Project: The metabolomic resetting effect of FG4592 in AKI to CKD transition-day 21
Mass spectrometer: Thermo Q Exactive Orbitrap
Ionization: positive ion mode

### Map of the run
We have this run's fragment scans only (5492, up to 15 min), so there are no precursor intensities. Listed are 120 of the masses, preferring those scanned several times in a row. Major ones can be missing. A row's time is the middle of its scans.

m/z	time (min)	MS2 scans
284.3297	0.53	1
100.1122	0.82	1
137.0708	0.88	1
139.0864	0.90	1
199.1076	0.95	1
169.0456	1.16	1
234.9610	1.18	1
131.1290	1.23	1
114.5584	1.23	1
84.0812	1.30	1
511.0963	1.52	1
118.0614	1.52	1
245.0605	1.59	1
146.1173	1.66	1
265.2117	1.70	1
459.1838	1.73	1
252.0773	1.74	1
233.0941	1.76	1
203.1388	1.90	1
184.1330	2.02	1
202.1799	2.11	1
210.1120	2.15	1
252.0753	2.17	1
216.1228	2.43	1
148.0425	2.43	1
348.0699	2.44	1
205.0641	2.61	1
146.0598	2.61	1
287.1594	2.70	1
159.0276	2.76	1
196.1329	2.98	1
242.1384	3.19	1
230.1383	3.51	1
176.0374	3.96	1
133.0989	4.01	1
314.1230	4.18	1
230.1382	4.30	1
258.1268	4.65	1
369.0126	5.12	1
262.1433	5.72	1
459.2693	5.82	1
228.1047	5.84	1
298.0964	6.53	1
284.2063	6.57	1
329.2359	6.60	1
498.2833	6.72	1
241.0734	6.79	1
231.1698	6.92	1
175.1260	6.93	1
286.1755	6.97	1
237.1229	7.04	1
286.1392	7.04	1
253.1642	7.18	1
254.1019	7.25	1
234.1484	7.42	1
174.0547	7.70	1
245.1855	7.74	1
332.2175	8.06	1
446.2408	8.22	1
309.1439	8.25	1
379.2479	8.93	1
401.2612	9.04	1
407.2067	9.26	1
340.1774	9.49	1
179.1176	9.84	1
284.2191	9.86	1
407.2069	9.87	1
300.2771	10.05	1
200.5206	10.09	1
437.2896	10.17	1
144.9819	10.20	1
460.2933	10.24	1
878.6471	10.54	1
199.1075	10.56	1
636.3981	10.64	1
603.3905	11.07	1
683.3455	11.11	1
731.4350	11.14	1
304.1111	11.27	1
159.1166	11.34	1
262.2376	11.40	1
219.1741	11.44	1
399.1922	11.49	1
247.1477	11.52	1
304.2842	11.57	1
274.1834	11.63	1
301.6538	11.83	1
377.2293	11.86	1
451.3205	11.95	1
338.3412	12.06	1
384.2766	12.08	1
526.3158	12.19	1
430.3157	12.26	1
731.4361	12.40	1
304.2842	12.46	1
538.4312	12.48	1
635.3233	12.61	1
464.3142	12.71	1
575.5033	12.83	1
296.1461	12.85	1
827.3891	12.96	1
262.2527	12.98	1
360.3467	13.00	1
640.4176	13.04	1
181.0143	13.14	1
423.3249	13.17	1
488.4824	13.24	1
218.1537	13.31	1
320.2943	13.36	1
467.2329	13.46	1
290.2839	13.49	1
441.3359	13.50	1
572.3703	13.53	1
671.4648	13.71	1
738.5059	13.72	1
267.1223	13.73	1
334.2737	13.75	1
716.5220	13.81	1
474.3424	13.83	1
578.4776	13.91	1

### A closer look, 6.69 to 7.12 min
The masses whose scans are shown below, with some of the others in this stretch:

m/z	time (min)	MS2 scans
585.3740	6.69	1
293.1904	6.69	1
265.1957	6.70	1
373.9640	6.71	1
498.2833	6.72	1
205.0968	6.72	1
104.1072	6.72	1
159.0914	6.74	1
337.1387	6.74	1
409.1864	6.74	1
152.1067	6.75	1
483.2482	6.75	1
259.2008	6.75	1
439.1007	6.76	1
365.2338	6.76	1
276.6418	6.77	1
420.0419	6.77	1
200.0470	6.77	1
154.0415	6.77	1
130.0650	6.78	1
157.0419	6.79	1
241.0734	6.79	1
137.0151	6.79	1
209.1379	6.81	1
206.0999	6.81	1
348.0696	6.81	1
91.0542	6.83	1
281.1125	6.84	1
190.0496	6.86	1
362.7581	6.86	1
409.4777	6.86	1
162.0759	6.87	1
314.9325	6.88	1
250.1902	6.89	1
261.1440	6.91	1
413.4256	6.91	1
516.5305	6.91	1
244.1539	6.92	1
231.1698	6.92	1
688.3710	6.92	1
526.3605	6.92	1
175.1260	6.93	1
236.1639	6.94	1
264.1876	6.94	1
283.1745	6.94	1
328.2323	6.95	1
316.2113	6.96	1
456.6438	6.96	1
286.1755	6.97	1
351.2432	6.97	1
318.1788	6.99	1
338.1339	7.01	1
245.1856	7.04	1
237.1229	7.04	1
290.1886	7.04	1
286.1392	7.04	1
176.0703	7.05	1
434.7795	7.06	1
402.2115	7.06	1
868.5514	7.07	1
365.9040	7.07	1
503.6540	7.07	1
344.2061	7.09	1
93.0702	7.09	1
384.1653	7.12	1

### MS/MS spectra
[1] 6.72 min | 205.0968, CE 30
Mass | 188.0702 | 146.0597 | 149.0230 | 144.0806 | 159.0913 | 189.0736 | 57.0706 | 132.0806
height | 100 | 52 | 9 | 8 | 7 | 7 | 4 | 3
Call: Likely Tryptophan, NC(Cc1c[nH]c2ccccc12)C(=O)O (C11H12N2O2, [M+H]+). Likely class: Indoles and derivatives. The spectrum may be mixed.
Assigned peaks:
- 144.0806 = C10H10N+ (loss of CH3NO2)
- 146.0597 = C9H8NO+ (loss of C2H5NO)
- 159.0913 = C10H11N2+ tryptophan immonium
- 188.0702 = C11H10NO2+ (loss of NH3)
Ranked candidates for C11H12N2O2 [M+H]+:
- Tryptophan, NC(Cc1c[nH]c2ccccc12)C(=O)O (84%)
- other (16%)

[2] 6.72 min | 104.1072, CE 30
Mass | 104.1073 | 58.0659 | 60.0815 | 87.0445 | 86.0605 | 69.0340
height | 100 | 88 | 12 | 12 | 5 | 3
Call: Composition C5H14NO+; not identified further. Likely class: Organonitrogen compounds.
Assigned peaks:
- 58.0659 = C3H8N+ (loss of C2H6O)
- 60.0815 = C3H10N+ (loss of C2H4O)
- 104.1073 = C5H14NO+ (precursor)

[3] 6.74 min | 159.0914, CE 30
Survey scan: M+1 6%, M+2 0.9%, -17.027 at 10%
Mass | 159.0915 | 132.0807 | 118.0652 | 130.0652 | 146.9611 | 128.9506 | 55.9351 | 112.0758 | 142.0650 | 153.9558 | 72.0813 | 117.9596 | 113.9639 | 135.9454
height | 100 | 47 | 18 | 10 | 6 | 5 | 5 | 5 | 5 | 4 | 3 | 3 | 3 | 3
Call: Composition C10H11N2+; not identified further. This scan alone may not settle the call.
Assigned peaks:
- 118.0652 = C8H8N+ (loss of C2H3N)
- 130.0652 = C9H8N+ (loss of CH3N)
- 132.0807 = C9H10N+ (loss of HCN)
- 142.0650 = C10H8N+ (loss of NH3)
- 159.0915 = C10H11N2+ (precursor)

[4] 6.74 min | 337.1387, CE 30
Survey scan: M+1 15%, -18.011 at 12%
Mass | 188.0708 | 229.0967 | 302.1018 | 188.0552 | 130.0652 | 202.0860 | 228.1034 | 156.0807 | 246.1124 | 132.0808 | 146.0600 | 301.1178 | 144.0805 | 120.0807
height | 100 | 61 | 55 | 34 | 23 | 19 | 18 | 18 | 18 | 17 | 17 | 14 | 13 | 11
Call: Ion C16H21N2O6+, likely [M+H]+ of C16H20N2O6; structure open.
Assigned peaks:
- 120.0807 = C8H10N+
- 130.0652 = C9H8N+
- 132.0808 = C9H10N+
- 144.0805 = C10H10N+
- 146.0600 = C9H8NO+
- 156.0807 = C11H10N+
- 188.0552 = C7H10NO5+
- 188.0708 = C11H10NO2+
- 202.0860 = C12H12NO2+
- 228.1034 = C14H14NO2+
- 229.0967 = C13H13N2O2+
- 246.1124 = C14H16NO3+ (loss of C2H5NO3)
Ranked candidates for C16H20N2O6 [M+H]+:
- NC(Cc1cn(C2OCC(O)C(O)C2O)c2ccccc12)C(=O)O (8%)
- NC(Cc1c(C2OCC(O)C(O)C2O)[nH]c2ccccc12)C(=O)O (8%)
- NC(Cc1cn(C2OC(CO)C(O)C2O)c2ccccc12)C(=O)O (in silico) (5%)
- O=C(O)C1Cc2c([nH]c3ccccc23)C(C(O)C(O)C(O)CO)N1 (5%)
- other (74%)

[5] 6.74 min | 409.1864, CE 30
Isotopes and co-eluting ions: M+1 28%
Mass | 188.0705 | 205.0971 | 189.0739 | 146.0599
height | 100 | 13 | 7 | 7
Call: Appears at about the same time as scan 1, and the two masses fit one molecule, C11H12N2O2, as [M+H]+ there and [2M+H]+ here. So this ion is probably C22H25N4O4+.
Assigned peaks:
- 146.0599 = C9H8NO+
- 188.0705 = C11H10NO2+
- 205.0971 = C11H13N2O2+

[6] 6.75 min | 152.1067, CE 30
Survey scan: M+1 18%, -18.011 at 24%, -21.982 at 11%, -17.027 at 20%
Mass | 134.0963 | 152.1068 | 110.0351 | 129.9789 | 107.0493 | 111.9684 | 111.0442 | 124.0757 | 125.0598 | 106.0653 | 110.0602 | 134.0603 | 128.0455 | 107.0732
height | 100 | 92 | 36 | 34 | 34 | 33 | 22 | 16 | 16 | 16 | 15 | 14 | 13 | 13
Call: Composition C9H14NO+; not identified further.
Assigned peaks:
- 106.0653 = C7H8N+ (loss of C2H6O)
- 107.0493 = C7H7O+ (loss of C2H7N)
- 107.0732 = C7H9N+•
- 110.0602 = C6H8NO+ (loss of C3H6)
- 124.0757 = C7H10NO+ (loss of C2H4)
- 134.0963 = C9H12N+ (loss of H2O)
- 152.1068 = C9H14NO+ (precursor)
Ranked candidates for C9H13NO [M+H]+:
- Cathine, CC(N)C(O)c1ccccc1 (7%)
- Halostachine, CNCC(O)c1ccccc1 (4%)
- other (89%)

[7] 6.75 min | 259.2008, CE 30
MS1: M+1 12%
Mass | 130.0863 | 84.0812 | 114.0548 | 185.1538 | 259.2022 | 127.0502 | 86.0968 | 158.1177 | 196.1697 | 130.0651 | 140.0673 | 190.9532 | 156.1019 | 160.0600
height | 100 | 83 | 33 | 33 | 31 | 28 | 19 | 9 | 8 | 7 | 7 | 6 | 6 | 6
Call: Ion formula probably C13H27N2O3+. Likely class: Carboxylic acids and derivatives.
Assigned peaks:
- 84.0812 = C5H10N+
- 86.0968 = C5H12N+
- 114.0548 = C5H8NO2+
- 127.0502 = C5H7N2O2+
- 130.0651 = C9H8N+
- 130.0863 = C6H12NO2+
- 156.1019 = C8H14NO2+
- 158.1177 = C8H16NO2+
- 185.1538 = C11H21O2+ (loss of C2H6N2O)
- 196.1697 = C12H22NO+ (loss of CH5NO2)
- 259.2022 = C13H27N2O3+ (precursor)

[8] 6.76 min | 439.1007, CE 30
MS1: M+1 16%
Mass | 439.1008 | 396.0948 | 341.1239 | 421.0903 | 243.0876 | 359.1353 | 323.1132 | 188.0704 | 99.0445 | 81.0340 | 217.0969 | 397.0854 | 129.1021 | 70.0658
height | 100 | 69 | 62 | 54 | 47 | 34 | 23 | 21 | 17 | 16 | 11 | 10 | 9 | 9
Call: Ion C17H20N4O8P+, likely [M+H]+ of C17H19N4O8P; structure open. Likely class: Pteridines and derivatives.
Assigned peaks:
- 70.0658 = C4H8N+
- 81.0340 = C5H5O+
- 99.0445 = C5H7O2+
- 129.1021 = C6H13N2O+
- 188.0704 = C11H10NO2+
- 217.0969 = C12H13N2O2+
- 359.1353 = C17H19N4O5+ (loss of HPO3)
- 421.0903 = C17H18N4O7P+ (loss of H2O)
- 439.1008 = C17H20N4O8P+ (precursor)
Ranked candidates:
- Cc1cc2nc3c(O)nc(=O)nc-3n(CC(O)C(O)C3COP(=O)(O)O3)c2cc1C as [M+H]+ (17%)
- flavin mononucleotide, Cc1cc2nc3c(O)nc(=O)nc-3n(CC(O)C(O)C(O)COP(=O)(O)O)c2cc1C as [M+H-H2O]+ (4%)
- other (79%)

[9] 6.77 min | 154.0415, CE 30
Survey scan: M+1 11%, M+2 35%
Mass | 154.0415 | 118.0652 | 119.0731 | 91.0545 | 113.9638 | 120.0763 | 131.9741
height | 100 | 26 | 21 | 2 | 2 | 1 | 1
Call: Composition C8H9ClN+; not identified further. May be an in-source fragment.
Assigned peaks:
- 91.0545 = C7H7+ (loss of CH2ClN)
- 118.0652 = C8H8N+ (loss of HCl)
- 119.0731 = C8H9N+•
- 154.0415 = C8H9ClN+ (precursor)

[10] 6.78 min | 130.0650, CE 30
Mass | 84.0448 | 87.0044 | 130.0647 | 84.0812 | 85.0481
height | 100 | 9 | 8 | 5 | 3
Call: Ion formula probably C9H8N+. May be an in-source fragment. Some main peaks are unassigned, so the spectrum may be mixed. The spectrum may be mixed.

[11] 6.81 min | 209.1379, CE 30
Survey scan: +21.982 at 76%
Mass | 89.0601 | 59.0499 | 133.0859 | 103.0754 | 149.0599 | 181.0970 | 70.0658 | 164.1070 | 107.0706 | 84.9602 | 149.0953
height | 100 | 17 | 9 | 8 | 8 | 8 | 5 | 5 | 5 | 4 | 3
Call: Ion C9H21O5+, likely [M+H]+ of C9H20O5; structure open. Likely class: Organooxygen compounds.
Assigned peaks:
- 59.0499 = C3H7O+
- 89.0601 = C4H9O2+
- 103.0754 = C5H11O2+
- 107.0706 = C4H11O3+
- 133.0859 = C6H13O3+ (loss of C3H8O2)
Ranked candidates for C9H20O5 [M+H]+:
- 2-[2-[2-(2-hydroxyethoxy)ethoxy]ethoxy]propan-1-ol, CC(CO)OCCOCCOCCO (in silico) (16%)
- COCCOCCOCCOCCO (6%)
- other (78%)

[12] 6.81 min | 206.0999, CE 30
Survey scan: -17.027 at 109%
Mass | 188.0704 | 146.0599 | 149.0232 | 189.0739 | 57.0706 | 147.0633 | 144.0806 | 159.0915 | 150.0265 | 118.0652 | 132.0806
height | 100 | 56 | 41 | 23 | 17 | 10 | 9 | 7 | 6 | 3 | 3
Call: Likely Tryptophan, NC(Cc1c[nH]c2ccccc12)C(=O)O (C11H12N2O2, [M+H]+). Likely class: Indoles and derivatives. What was isolated is the M+1 isotope of that ion.

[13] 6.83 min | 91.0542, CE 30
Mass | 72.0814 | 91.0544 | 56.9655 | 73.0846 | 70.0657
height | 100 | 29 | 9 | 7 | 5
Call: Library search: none. Formula: undetermined. The spectrum may be mixed.

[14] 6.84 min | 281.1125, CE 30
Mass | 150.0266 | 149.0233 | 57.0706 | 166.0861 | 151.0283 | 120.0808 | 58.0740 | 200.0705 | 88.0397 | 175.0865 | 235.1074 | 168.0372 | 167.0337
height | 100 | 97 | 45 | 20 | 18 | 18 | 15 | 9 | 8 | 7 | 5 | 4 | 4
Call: Ion C13H17N2O5+, likely [M+H]+ of C13H16N2O5; structure open.
Assigned peaks:
- 57.0706 = C4H9+
- 88.0397 = C3H6NO2+
- 120.0808 = C8H10N+
- 149.0233 = C8H5O3+
- 166.0861 = C9H12NO2+
- 175.0865 = C10H11N2O+
- 200.0705 = C12H10NO2+
- 235.1074 = C12H15N2O3+ (loss of CH2O2)
Ranked candidates for C13H16N2O5 [M+H]+:
- beta-aspartyl-phenylalanine, NC(CC(=O)NC(Cc1ccccc1)C(=O)O)C(=O)O (25%)
- Asp-Phe, NC(CC(=O)O)C(=O)NC(Cc1ccccc1)C(=O)O (16%)
- other (59%)

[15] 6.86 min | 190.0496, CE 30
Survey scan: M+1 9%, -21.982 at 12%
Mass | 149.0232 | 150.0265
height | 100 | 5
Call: Ion formula probably C10H8NO3+.
Assigned peaks:
- 149.0232 = C8H5O3+ (loss of C2H3N)

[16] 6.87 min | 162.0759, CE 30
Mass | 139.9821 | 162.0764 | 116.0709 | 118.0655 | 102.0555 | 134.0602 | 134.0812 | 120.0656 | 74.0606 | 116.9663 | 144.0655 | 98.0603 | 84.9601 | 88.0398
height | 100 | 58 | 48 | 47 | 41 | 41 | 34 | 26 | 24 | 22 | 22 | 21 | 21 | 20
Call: Ion C6H12NO4+, likely [M+H]+ of C6H11NO4; structure open. The spectrum may be mixed.

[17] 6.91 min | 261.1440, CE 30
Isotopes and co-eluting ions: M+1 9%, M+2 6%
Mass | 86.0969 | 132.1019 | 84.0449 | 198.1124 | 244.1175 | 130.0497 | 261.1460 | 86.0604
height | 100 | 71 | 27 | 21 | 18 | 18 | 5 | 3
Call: C11H20N2O5, seen as [M+H]+. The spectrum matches gamma-Glutamylleucine, CC(C)CC(N=C(O)CCC(N)C(=O)O)C(=O)O (MSI level 2). Regioisomers cannot be ruled out by MS2.
Assigned peaks:
- 84.0449 = C4H6NO+
- 86.0604 = C4H8NO+
- 86.0969 = C5H12N+
- 130.0497 = C5H8NO3+
- 132.1019 = C6H14NO2+
- 198.1124 = C10H16NO3+ (loss of CH5NO2)
- 261.1460 = C11H21N2O5+ (precursor)

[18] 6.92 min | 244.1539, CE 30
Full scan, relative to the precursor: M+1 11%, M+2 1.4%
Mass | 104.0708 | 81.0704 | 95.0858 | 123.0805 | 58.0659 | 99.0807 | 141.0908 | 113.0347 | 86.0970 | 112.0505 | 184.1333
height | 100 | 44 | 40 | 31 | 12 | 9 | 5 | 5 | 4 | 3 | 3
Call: Composition C12H22NO4+; not identified further. Likely class: Carboxylic acids and derivatives.
Assigned peaks:
- 58.0659 = C3H8N+
- 81.0704 = C6H9+
- 95.0858 = C7H11+
- 99.0807 = C6H11O+
- 104.0708 = C4H10NO2+
- 123.0805 = C8H11O+
- 141.0908 = C8H13O2+

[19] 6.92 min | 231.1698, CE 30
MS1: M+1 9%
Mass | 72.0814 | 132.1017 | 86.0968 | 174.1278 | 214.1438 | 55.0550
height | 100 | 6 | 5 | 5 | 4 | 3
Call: Ion C11H23N2O3+, likely [M+H]+ of C11H22N2O3; structure open. Likely class: Carboxylic acids and derivatives.
Assigned peaks:
- 72.0814 = C4H10N+
- 86.0968 = C5H12N+
- 132.1017 = C6H14NO2+ (loss of C5H9NO)
Ranked candidates for C11H22N2O3 [M+H]+:
- Valylleucine, CC(C)CC(NC(=O)C(N)C(C)C)C(=O)O (8%)
- ValylIsoleucine, CCC(C)C(NC(=O)C(N)C(C)C)C(=O)O (5%)
- other (87%)

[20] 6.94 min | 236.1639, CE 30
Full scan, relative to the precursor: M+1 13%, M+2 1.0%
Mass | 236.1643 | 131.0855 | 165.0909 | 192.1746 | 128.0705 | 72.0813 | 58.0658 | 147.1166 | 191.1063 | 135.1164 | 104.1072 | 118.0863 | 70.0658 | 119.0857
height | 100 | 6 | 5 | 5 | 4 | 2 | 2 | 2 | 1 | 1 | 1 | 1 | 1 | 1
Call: Ion formula probably C14H22NO2+.
Assigned peaks:
- 58.0658 = C3H8N+
- 70.0658 = C4H8N+
- 72.0813 = C4H10N+
- 104.1072 = C5H14NO+
- 118.0863 = C5H12NO2+
- 119.0857 = C9H11+
- 128.0705 = C6H10NO2+
- 131.0855 = C10H11+
- 135.1164 = C10H15+
- 147.1166 = C11H15+ (loss of C3H7NO2)
- 165.0909 = C10H13O2+ (loss of C4H9N)
- 191.1063 = C12H15O2+ (loss of C2H7N)
- 192.1746 = C13H22N+ (loss of CO2)
- 236.1643 = C14H22NO2+ (precursor)

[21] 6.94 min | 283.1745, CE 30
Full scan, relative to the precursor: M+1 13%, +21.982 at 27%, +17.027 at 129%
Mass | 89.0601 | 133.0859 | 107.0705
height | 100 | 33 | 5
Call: Composition C12H27O7+; not identified further.
Assigned peaks:
- 89.0601 = C4H9O2+
- 107.0705 = C4H11O3+
- 133.0859 = C6H13O3+

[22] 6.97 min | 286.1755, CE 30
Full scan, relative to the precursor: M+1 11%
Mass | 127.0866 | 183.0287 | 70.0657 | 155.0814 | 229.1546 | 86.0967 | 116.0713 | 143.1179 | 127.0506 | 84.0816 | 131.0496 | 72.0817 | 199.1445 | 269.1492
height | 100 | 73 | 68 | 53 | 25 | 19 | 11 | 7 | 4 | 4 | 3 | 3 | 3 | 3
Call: Ion C13H24N3O4+, likely [M+H]+ of C13H23N3O4; structure open. Likely class: Polypeptides.
Assigned peaks:
- 70.0657 = C4H8N+
- 86.0967 = C5H12N+
- 116.0713 = C5H10NO2+
- 127.0866 = C6H11N2O+
- 143.1179 = C7H15N2O+
- 155.0814 = C7H11N2O2+
- 229.1546 = C11H21N2O3+ (loss of C2H3NO)

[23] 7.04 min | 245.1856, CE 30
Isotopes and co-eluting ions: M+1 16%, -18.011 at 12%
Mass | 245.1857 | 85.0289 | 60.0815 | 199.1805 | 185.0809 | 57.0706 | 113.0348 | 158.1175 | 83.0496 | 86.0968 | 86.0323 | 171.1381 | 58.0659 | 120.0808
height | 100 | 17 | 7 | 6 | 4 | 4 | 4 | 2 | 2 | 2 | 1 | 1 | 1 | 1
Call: Ion formula probably C12H25N2O3+.
Assigned peaks:
- 57.0706 = C4H9+
- 58.0659 = C3H8N+
- 60.0815 = C3H10N+
- 83.0496 = C5H7O+
- 85.0289 = C4H5O2+
- 86.0968 = C5H12N+
- 113.0348 = C4H5N2O2+
- 120.0808 = C8H10N+
- 158.1175 = C8H16NO2+ (loss of C4H9NO)
- 171.1381 = C10H19O2+ (loss of C2H6N2O)
- 199.1805 = C11H23N2O+ (loss of CH2O2)
- 245.1857 = C12H25N2O3+ (precursor)

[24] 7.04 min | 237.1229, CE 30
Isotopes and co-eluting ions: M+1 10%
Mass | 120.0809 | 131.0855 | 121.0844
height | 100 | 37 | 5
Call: Ion C12H17N2O3+, likely [M+H]+ of C12H16N2O3; structure open.
Assigned peaks:
- 120.0809 = C8H10N+
- 131.0855 = C10H11+

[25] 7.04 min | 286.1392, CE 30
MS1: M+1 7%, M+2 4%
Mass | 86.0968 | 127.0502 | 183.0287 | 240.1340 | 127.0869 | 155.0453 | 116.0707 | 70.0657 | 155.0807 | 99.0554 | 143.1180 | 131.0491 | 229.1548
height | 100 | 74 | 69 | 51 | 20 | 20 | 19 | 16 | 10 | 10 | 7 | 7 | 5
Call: Composition C12H20N3O5+; not identified further. Likely class: Carboxylic acids and derivatives.
Assigned peaks:
- 70.0657 = C4H8N+
- 86.0968 = C5H12N+
- 99.0554 = C4H7N2O+
- 116.0707 = C5H10NO2+
- 127.0502 = C5H7N2O2+
- 127.0869 = C6H11N2O+
- 131.0491 = C9H7O+
- 143.1180 = C7H15N2O+
- 155.0453 = C6H7N2O3+
- 183.0287 = C8H7O5+
- 240.1340 = C11H18N3O3+ (loss of CH2O2)

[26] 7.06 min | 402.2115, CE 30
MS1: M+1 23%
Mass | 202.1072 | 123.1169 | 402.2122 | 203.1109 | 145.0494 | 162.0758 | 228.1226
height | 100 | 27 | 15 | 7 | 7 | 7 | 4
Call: Ion C19H32NO8+, likely [M+H]+ of C19H31NO8; structure open. Likely class: Carboxylic acids and derivatives.
Assigned peaks:
- 123.1169 = C9H15+
- 145.0494 = C6H9O4+
- 162.0758 = C6H12NO4+
- 202.1072 = C9H16NO4+
- 402.2122 = C19H32NO8+ (precursor)
Ranked candidates for C19H31NO8 [M+H]+:
- CC1(C)CC(OC(=O)CCC(=O)O)CC(C)(C)N1CCOC(=O)CCC(=O)O (in silico) (22%)
- other (78%)

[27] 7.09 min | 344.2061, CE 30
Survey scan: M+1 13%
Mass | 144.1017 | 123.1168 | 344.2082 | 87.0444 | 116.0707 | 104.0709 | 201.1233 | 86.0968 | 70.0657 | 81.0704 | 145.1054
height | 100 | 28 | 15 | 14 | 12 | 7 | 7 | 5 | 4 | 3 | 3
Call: Ion formula probably C17H30NO6+.
Assigned peaks:
- 86.0968 = C5H12N+
- 87.0444 = C4H7O2+
- 104.0709 = C4H10NO2+
- 116.0707 = C5H10NO2+
- 123.1168 = C9H15+
- 144.1017 = C7H14NO2+
- 344.2082 = C17H30NO6+ (precursor)

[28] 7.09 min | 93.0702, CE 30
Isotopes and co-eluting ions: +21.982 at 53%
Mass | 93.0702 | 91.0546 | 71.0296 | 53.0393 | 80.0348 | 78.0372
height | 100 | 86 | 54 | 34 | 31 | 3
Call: Ion formula probably C7H9+. May be an in-source fragment.

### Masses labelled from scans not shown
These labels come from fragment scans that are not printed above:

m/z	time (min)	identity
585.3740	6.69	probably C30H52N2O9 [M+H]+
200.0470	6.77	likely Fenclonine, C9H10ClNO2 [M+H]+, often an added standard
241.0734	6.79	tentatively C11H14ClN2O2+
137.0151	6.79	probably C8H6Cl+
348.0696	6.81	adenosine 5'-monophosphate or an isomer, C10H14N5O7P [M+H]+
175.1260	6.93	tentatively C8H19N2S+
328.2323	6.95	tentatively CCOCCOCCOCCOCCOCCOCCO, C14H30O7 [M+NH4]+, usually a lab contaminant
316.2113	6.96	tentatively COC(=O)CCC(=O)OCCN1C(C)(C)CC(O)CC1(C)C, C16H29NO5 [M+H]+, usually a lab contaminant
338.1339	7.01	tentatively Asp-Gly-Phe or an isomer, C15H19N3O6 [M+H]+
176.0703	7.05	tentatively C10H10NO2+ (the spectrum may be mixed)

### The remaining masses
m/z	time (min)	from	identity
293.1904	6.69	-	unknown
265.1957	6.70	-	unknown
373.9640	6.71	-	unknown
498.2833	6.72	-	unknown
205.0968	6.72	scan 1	likely Tryptophan, C11H12N2O2 [M+H]+ (the spectrum may be mixed)
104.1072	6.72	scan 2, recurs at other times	C5H14NO+ (perhaps background, or a peak's tail)
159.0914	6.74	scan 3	probably C10H11N2+
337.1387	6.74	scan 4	probably C16H20N2O6 [M+H]+
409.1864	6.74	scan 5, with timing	probably [2M+H]+ of the molecule that gives 205.0968 (likely Tryptophan)
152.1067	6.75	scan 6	C9H14NO+
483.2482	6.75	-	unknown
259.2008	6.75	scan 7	tentatively C13H27N2O3+
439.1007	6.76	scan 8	probably C17H19N4O8P [M+H]+
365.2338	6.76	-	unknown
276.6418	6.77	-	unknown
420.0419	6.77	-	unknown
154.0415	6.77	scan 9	C8H9ClN+
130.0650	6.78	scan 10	tentatively C9H8N+ (the spectrum may be mixed)
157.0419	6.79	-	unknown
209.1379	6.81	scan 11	probably C9H20O5 [M+H]+
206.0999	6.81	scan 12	perhaps an isotope peak of C11H13N2O2+
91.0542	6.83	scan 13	unknown
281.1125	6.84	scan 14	probably C13H16N2O5 [M+H]+
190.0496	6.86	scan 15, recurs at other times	tentatively C10H8NO3+ (perhaps background, or a peak's tail)
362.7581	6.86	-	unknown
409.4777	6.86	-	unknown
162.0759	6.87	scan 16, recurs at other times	probably C6H11NO4 [M+H]+ (the spectrum may be mixed) (perhaps background, or a peak's tail)
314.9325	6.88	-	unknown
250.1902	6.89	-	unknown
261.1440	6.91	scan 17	putatively gamma-Glutamylleucine or an isomer, C11H20N2O5 [M+H]+
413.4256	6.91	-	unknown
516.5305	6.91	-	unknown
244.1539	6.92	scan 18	C12H22NO4+
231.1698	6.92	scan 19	probably C11H22N2O3 [M+H]+
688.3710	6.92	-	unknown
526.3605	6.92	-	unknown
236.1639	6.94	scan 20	tentatively C14H22NO2+
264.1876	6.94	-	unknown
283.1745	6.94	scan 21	C12H27O7+
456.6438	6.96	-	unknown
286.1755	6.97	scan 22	probably C13H23N3O4 [M+H]+
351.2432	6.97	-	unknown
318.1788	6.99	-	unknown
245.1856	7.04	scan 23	tentatively C12H25N2O3+
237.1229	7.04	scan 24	probably C12H16N2O3 [M+H]+
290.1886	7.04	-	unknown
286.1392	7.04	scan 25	C12H20N3O5+
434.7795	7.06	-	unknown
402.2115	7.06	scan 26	probably C19H31NO8 [M+H]+
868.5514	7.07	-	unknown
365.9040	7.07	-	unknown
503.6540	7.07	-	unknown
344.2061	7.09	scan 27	tentatively C17H30NO6+
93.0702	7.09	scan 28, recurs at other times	tentatively C7H9+ (perhaps background, or a peak's tail)
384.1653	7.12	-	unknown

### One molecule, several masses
- At 6.72 min, 2 masses probably come from one molecule, likely Tryptophan (C11H12N2O2): 205.0968 [M+H]+ and 409.1864 [2M+H]+.